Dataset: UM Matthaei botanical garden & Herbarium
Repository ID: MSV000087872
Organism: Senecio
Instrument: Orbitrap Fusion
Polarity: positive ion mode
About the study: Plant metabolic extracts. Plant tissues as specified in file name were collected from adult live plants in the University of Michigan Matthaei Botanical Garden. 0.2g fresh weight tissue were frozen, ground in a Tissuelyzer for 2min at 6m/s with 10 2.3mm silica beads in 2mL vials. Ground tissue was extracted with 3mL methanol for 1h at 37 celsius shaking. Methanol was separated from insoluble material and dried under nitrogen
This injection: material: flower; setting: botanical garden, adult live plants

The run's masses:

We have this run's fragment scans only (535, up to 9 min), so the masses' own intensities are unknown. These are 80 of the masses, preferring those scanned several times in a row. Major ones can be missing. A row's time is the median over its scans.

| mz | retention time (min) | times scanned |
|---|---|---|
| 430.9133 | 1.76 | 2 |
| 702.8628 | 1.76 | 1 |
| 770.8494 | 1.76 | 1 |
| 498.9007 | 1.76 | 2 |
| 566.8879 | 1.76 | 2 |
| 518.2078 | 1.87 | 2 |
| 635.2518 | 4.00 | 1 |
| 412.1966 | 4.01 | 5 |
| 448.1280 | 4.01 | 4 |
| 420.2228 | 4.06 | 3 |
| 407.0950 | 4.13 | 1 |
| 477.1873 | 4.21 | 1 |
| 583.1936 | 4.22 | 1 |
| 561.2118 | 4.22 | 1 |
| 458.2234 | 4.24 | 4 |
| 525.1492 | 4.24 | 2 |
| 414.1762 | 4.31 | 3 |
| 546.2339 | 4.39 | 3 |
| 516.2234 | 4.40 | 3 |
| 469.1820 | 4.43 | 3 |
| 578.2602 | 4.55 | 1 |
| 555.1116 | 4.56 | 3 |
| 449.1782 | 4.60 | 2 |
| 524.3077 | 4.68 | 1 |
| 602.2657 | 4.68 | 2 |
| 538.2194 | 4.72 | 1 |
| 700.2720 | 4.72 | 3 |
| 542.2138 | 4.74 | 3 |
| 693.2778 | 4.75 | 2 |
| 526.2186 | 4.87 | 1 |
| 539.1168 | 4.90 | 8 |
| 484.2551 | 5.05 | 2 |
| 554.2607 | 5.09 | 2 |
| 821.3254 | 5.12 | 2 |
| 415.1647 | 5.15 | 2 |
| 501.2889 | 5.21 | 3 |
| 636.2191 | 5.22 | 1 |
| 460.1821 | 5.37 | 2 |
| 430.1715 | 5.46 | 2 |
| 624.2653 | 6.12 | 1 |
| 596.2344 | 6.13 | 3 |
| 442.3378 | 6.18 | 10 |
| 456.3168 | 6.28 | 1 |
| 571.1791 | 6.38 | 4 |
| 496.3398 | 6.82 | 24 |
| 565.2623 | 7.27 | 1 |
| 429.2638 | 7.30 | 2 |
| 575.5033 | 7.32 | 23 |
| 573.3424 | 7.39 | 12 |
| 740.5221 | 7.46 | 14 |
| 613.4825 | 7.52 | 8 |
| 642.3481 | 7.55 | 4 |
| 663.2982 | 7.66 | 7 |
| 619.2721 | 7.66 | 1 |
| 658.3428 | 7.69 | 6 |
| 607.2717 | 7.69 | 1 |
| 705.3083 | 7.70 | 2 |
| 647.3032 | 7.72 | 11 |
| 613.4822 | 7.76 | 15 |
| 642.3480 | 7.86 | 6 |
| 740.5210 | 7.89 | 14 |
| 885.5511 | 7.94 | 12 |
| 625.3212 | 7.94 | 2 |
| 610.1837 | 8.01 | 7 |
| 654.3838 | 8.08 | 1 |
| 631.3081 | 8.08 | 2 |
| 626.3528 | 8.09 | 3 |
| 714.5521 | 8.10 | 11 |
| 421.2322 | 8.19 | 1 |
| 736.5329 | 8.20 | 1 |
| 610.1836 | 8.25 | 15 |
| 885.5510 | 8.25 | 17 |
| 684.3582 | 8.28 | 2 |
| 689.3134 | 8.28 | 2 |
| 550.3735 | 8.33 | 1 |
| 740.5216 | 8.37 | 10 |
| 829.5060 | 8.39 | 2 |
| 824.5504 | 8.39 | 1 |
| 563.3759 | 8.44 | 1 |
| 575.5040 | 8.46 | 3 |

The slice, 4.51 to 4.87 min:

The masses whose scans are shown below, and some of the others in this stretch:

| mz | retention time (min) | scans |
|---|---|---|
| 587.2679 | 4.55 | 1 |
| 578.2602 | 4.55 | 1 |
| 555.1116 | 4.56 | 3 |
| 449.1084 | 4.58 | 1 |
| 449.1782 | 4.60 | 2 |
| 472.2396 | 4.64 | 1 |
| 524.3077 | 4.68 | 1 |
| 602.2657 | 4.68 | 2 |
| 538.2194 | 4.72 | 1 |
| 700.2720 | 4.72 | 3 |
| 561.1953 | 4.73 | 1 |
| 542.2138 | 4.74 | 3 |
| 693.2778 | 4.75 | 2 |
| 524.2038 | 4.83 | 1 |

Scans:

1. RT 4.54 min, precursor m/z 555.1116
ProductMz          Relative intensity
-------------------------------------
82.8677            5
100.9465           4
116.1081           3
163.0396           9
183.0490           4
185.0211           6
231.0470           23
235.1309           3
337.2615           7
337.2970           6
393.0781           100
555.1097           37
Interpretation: C25H24NaO13+; most likely C25H24O13 as [M+Na]+. No structure assigned.
Peak assignments: 555.1097: C25H24NaO13+ precursor; 393.0781: C16H18NaO10+ loss of C9H6O3; 231.0470: C7H12NaO7+; 185.0211: C9H6NaO3+; 163.0396: C9H7O3+
Candidates for C25H24O13 [M+Na]+, with the chance of each: O=C(C=Cc1ccc(O)c(O)c1)OC1CC(O)(C(=O)O)CC(O)C1(O)OC(=O)C=Cc1ccc(O)c(O)c1: 0.05; O=C(C=Cc1ccc(O)c(O)c1)OOC1C(O)CC(O)(C(=O)O)CC1OC(=O)C=Cc1ccc(O)c(O)c1: 0.03; O=C(C=Cc1ccc(O)c(O)c1)OOC1CC(O)(C(=O)O)CC(O)C1OC(=O)C=Cc1ccc(O)c(O)c1: 0.03; none of these: 0.89

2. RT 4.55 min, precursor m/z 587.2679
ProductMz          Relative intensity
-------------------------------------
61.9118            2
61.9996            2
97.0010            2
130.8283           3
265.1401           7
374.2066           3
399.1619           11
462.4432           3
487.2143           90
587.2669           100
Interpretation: Ion formula probably C28H43O13+. Another ion of the same compound would help confirm this.

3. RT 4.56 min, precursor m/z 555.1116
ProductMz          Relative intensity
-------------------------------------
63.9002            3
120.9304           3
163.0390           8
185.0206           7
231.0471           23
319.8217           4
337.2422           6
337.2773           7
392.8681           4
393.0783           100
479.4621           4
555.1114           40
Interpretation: C25H24NaO13+; most likely C25H24O13 as [M+Na]+. No structure assigned.
Peak assignments: 555.1114: C25H24NaO13+ precursor; 393.0783: C16H18NaO10+ loss of C9H6O3; 231.0471: C7H12NaO7+; 185.0206: C9H6NaO3+; 163.0390: C9H7O3+
Candidates for C25H24O13 [M+Na]+, with the chance of each: O=C(C=Cc1ccc(O)c(O)c1)OC1CC(O)(C(=O)O)CC(O)C1(O)OC(=O)C=Cc1ccc(O)c(O)c1: 0.05; O=C(C=Cc1ccc(O)c(O)c1)OOC1C(O)CC(O)(C(=O)O)CC1OC(=O)C=Cc1ccc(O)c(O)c1: 0.03; O=C(C=Cc1ccc(O)c(O)c1)OOC1CC(O)(C(=O)O)CC(O)C1OC(=O)C=Cc1ccc(O)c(O)c1: 0.03; none of these: 0.89

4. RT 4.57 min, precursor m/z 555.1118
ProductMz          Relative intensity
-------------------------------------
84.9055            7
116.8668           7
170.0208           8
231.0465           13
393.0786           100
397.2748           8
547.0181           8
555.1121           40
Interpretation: Ion formula probably C25H24NaO13+.
Peak assignments: 555.1121: C25H24NaO13+ precursor; 393.0786: C16H18NaO10+ loss of C9H6O3
Candidates for C25H24O13 [M+Na]+, with the chance of each: O=C(C=Cc1ccc(O)c(O)c1)OOC1C(O)CC(O)(C(=O)O)CC1OC(=O)C=Cc1ccc(O)c(O)c1: 0.12; none of these: 0.88

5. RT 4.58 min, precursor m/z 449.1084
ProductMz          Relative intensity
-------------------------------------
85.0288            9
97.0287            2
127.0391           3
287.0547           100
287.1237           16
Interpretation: Level 2: Kaempferol-3-O-glucoside | C21H20O11 | [M+H]+ | O=c1c(OC2OC(CO)C(O)C(O)C2O)c(-c2ccc(O)cc2)oc2cc(O)cc(O)c12 Alternative with the same formula: Kaempferol-4'-glucoside (O=c1c(O)c(-c2ccc(OC3OC(CO)C(O)C(O)C3O)cc2)oc2cc(O)cc(O)c12).
Peak assignments: 287.0547: C15H11O6+ loss of C6H10O5; 127.0391: C6H7O3+; 97.0287: C5H5O2+; 85.0288: C4H5O2+

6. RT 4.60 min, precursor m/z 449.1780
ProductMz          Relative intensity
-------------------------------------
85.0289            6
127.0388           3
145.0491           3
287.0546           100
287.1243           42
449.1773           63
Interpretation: C21H30NaO9+; most likely C21H30O9 as [M+Na]+. No structure assigned.

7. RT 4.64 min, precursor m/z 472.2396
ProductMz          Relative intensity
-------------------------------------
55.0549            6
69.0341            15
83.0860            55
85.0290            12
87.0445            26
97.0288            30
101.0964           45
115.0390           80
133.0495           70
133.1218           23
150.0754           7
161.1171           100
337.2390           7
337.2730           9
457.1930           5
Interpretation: C19H38NO12+; most likely C19H34O12 as [M+NH4]+. No structure assigned.
Peak assignments: 161.1171: C8H17O3+; 150.0754: C5H12NO4+; 133.1218: C7H17O2+; 133.0495: C5H9O4+; 115.0390: C5H7O3+; 101.0964: C6H13O+; 97.0288: C5H5O2+; 87.0445: C4H7O2+; 85.0290: C4H5O2+; 83.0860: C6H11+; 69.0341: C4H5O+; 55.0549: C4H7+
Candidates for C19H34O12 [M+NH4]+, with the chance of each: Butyl (S)-3-hydroxybutyrate [arabinosyl-(1->6)-glucoside], CCCCOC(=O)CC(C)OC1OC(COC2OCC(O)C(O)C2O)C(O)C(O)C1O: 0.07; CC1OC1(CCOC1OC(COC2OCC(O)(CO)C2O)C(O)C(O)C1O)C(C)(C)O: 0.07; none of these: 0.86

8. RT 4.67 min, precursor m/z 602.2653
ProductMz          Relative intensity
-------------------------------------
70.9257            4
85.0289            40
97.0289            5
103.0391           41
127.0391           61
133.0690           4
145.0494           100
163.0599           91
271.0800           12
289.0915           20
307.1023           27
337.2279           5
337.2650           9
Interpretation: C24H44NO16+; most likely C24H40O16 as [M+NH4]+. No structure assigned.
Peak assignments: 307.1023: C12H19O9+; 289.0915: C12H17O8+; 163.0599: C6H11O5+; 145.0494: C6H9O4+; 127.0391: C6H7O3+; 103.0391: C4H7O3+; 97.0289: C5H5O2+; 85.0289: C4H5O2+

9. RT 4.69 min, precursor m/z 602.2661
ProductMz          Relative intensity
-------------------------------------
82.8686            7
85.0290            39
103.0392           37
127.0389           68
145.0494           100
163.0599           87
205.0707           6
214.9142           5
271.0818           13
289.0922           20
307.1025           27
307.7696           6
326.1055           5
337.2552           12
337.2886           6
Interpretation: C24H44NO16+; most likely C24H40O16 as [M+NH4]+. No structure assigned.
Peak assignments: 307.1025: C12H19O9+; 289.0922: C12H17O8+; 271.0818: C12H15O7+; 205.0707: C8H13O6+; 163.0599: C6H11O5+; 145.0494: C6H9O4+; 127.0389: C6H7O3+; 103.0392: C4H7O3+; 85.0290: C4H5O2+

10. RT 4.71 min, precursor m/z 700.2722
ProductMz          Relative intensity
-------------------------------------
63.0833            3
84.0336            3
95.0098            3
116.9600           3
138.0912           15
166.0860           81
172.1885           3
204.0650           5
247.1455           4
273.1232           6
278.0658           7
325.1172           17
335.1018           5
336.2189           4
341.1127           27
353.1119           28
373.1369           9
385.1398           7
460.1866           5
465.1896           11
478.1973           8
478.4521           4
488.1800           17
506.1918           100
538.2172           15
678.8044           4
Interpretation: Ion formula probably C34H42N3O13+.
Peak assignments: 538.2172: C28H32N3O8+ loss of C6H10O5; 506.1918: C27H28N3O7+ loss of C7H14O6; 478.1973: C26H28N3O6+; 460.1866: C26H26N3O5+; 385.1398: C20H21N2O6+; 353.1119: C19H17N2O5+; 341.1127: C18H17N2O5+; 335.1018: C19H15N2O4+; 325.1172: C18H17N2O4+; 278.0658: C13H12NO6+; 273.1232: C15H17N2O3+; 204.0650: C11H10NO3+; 166.0860: C9H12NO2+; 138.0912: C8H12NO+

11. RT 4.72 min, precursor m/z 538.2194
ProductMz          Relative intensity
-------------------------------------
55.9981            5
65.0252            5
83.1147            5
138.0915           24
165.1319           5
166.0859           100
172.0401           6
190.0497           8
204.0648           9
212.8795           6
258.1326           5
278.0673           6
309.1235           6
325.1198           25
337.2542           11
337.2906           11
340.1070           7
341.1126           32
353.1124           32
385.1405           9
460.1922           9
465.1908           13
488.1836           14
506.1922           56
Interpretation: C28H32N3O8+; most likely C28H31N3O8 as [M+H]+. No structure assigned.
Peak assignments: 506.1922: C27H28N3O7+ loss of CH4O; 488.1836: C27H26N3O6+; 465.1908: C27H29O7+ loss of CH3N3O; 385.1405: C20H21N2O6+ loss of C8H11NO2; 353.1124: C19H17N2O5+ loss of C9H15NO3; 341.1126: C18H17N2O5+ loss of C10H15NO3; 325.1198: C18H17N2O4+; 309.1235: C18H17N2O3+; 278.0673: C13H12NO6+; 258.1326: C12H20NO5+; 204.0648: C11H10NO3+; 190.0497: C10H8NO3+; 172.0401: C10H6NO2+; 166.0859: C9H12NO2+; 138.0915: C8H12NO+

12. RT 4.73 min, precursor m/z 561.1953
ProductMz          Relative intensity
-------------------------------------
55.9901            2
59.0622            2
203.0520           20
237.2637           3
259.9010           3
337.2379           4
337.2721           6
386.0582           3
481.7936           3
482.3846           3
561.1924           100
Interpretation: Ion formula probably C26H34NaO12+.

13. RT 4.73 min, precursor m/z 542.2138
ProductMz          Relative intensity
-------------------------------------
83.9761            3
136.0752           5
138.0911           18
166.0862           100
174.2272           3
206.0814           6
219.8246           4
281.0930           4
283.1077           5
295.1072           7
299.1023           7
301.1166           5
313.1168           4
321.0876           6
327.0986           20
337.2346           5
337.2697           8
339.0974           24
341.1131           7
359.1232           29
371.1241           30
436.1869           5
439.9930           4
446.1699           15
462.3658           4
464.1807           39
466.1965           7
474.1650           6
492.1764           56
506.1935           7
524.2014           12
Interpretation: C27H32N3O9+; most likely C27H31N3O9 as [M+H]+. No structure assigned.
Peak assignments: 524.2014: C27H30N3O8+ loss of H2O; 506.1935: C27H28N3O7+ loss of 2 H2O; 492.1764: C26H26N3O7+; 474.1650: C26H24N3O6+; 466.1965: C25H28N3O6+ loss of C2H4O3; 464.1807: C25H26N3O6+ loss of C2H6O3; 446.1699: C25H24N3O5+; 436.1869: C24H26N3O5+ loss of C3H6O4; 371.1241: C19H19N2O6+ loss of C8H13NO3; 359.1232: C18H19N2O6+ loss of C9H13NO3; 341.1131: C18H17N2O5+; 339.0974: C18H15N2O5+; 327.0986: C17H15N2O5+; 321.0876: C18H13N2O4+; 299.1023: C16H15N2O4+; 295.1072: C17H15N2O3+; 283.1077: C16H15N2O3+; 281.0930: C16H13N2O3+; 206.0814: C11H12NO3+; 166.0862: C9H12NO2+; 138.0911: C8H12NO+; 136.0752: C8H10NO+

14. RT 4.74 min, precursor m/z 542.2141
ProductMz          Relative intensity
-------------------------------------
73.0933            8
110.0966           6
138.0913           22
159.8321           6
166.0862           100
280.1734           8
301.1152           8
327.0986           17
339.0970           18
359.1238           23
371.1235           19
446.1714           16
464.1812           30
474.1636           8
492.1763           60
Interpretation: C27H32N3O9+; most likely C27H31N3O9 as [M+H]+. No structure assigned.
Peak assignments: 492.1763: C26H26N3O7+; 464.1812: C25H26N3O6+ loss of C2H6O3; 446.1714: C25H24N3O5+; 371.1235: C19H19N2O6+ loss of C8H13NO3; 359.1238: C18H19N2O6+ loss of C9H13NO3; 339.0970: C18H15N2O5+; 327.0986: C17H15N2O5+; 166.0862: C9H12NO2+; 138.0913: C8H12NO+; 110.0966: C7H12N+

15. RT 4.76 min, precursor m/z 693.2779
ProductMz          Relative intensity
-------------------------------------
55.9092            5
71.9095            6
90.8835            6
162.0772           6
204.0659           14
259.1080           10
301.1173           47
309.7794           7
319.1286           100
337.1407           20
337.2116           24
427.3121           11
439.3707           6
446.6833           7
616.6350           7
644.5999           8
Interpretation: C35H41N4O11+; most likely C35H40N4O11 as [M+H]+. No structure assigned.
Peak assignments: 337.2116: C18H29N2O4+; 337.1407: C16H21N2O6+; 319.1286: C16H19N2O5+; 301.1173: C16H17N2O4+; 259.1080: C14H15N2O3+; 204.0659: C11H10NO3+; 162.0772: C6H12NO4+
Candidates for C35H40N4O11 [M+H]+, with the chance of each: COC(=O)C1C(=O)c2c([nH]c(Cc3[nH]c(C=O)c(C)c3CCO)c2C)C1c1[nH]c(C=C2NC(=O)C(C(O)CO)=C2CO)c(C)c1CCC(=O)O (in silico): 0.11; none of these: 0.89

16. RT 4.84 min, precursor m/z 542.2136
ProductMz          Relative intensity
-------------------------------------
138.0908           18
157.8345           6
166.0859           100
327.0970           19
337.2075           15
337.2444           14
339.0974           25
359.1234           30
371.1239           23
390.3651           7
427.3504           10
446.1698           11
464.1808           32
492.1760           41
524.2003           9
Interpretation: C27H32N3O9+; most likely C27H31N3O9 as [M+H]+. No structure assigned.
Peak assignments: 492.1760: C26H26N3O7+; 464.1808: C25H26N3O6+ loss of C2H6O3; 446.1698: C25H24N3O5+; 371.1239: C19H19N2O6+ loss of C8H13NO3; 359.1234: C18H19N2O6+ loss of C9H13NO3; 339.0974: C18H15N2O5+; 327.0970: C17H15N2O5+; 166.0859: C9H12NO2+; 138.0908: C8H12NO+

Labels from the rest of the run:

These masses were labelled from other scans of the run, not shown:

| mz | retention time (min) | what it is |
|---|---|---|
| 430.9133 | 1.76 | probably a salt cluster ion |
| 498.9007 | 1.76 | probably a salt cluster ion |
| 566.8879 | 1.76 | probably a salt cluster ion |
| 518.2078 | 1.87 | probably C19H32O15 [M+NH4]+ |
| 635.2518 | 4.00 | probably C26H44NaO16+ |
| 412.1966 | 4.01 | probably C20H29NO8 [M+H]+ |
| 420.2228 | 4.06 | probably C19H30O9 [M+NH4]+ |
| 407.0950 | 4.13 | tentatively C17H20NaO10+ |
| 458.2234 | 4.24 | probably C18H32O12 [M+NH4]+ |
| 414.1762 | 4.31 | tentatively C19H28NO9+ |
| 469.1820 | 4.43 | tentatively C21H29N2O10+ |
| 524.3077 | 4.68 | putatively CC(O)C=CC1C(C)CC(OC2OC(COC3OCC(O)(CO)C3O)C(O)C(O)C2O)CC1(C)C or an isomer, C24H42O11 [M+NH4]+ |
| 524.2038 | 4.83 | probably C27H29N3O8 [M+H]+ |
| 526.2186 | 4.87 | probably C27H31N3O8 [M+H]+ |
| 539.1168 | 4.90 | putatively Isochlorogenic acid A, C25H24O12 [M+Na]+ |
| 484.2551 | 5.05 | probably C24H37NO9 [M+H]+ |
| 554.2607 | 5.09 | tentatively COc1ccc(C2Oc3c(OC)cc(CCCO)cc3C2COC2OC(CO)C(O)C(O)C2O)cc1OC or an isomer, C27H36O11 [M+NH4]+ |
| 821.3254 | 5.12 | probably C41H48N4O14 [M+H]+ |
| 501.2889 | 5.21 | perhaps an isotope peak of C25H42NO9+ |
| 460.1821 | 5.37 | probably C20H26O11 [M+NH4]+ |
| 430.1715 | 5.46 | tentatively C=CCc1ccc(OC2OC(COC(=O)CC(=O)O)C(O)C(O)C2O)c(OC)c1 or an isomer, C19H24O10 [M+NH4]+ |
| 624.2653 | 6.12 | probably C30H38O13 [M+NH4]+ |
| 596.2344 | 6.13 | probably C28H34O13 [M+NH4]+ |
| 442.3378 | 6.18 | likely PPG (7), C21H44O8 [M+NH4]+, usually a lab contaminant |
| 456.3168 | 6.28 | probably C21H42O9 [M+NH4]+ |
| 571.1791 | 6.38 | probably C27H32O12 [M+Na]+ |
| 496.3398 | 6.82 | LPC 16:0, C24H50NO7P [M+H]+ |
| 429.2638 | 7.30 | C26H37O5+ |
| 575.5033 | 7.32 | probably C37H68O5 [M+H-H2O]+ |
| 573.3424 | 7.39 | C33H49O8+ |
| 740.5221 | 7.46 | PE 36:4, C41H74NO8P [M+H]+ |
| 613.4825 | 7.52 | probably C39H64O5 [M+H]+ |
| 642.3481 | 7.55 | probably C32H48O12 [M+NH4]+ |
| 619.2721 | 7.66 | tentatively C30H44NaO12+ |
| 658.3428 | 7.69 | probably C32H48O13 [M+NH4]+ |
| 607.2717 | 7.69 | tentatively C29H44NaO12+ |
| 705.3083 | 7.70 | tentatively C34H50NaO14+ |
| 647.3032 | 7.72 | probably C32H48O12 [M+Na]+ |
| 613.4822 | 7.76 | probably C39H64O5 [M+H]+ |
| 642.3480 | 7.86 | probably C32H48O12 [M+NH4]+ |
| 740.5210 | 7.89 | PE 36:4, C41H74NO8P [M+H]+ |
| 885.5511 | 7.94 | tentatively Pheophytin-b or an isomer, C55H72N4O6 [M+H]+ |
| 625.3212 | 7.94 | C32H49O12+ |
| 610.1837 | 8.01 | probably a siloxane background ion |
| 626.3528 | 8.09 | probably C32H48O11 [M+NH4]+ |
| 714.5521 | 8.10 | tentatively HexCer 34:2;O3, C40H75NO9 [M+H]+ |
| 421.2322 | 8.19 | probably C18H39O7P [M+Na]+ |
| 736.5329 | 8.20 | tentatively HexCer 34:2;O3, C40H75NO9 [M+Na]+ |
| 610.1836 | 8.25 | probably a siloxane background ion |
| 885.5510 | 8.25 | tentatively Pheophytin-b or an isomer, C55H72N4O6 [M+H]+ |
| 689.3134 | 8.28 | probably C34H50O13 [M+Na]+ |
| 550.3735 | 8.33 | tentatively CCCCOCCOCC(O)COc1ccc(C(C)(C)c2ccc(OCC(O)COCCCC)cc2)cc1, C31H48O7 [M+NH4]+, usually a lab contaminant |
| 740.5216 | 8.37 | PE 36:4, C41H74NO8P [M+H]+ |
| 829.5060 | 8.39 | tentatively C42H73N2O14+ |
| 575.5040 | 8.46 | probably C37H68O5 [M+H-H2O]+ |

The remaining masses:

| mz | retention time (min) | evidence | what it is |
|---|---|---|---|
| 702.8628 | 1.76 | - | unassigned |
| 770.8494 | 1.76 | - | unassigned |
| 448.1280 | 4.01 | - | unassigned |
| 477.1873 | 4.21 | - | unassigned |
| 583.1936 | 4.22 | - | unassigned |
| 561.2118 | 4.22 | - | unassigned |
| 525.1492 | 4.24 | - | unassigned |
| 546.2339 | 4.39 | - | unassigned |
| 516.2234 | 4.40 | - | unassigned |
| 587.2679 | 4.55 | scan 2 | tentatively C28H43O13+ |
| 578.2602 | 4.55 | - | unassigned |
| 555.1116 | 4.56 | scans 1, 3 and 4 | probably C25H24O13 [M+Na]+ |
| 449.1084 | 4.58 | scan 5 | putatively Kaempferol-3-O-glucoside or an isomer, C21H20O11 [M+H]+ |
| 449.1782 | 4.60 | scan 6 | probably C21H30O9 [M+Na]+ |
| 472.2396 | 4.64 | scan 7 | probably C19H34O12 [M+NH4]+ |
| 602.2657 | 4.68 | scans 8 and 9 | probably C24H40O16 [M+NH4]+ |
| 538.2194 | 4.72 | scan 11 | probably C28H31N3O8 [M+H]+ |
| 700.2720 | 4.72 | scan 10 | tentatively C34H42N3O13+ |
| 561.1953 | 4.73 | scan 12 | tentatively C26H34NaO12+ |
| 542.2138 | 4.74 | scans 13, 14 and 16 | probably C27H31N3O9 [M+H]+ |
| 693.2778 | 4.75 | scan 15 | probably C35H40N4O11 [M+H]+ |
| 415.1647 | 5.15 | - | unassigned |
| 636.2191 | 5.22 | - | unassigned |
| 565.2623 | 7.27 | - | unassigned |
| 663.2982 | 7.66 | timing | probably [M+Na]+ of the molecule that gives 658.3428 (C32H48O13) |
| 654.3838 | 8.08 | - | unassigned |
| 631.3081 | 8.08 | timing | probably [M+Na]+ of the molecule that gives 626.3528 (C32H48O11) |
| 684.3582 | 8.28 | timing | probably [M+NH4]+ of the molecule that gives 689.3134 (C34H50O13) |
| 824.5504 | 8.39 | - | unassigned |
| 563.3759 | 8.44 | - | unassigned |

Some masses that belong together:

- At 7.69 min, 2 masses probably come from one molecule, C32H48O13: 658.3428 [M+NH4]+ and 663.2982 [M+Na]+.
- At 8.09 min, 2 masses probably come from one molecule, C32H48O11: 626.3528 [M+NH4]+ and 631.3081 [M+Na]+.
- At 8.28 min, 2 masses probably come from one molecule, C34H50O13: 689.3134 [M+Na]+ and 684.3582 [M+NH4]+.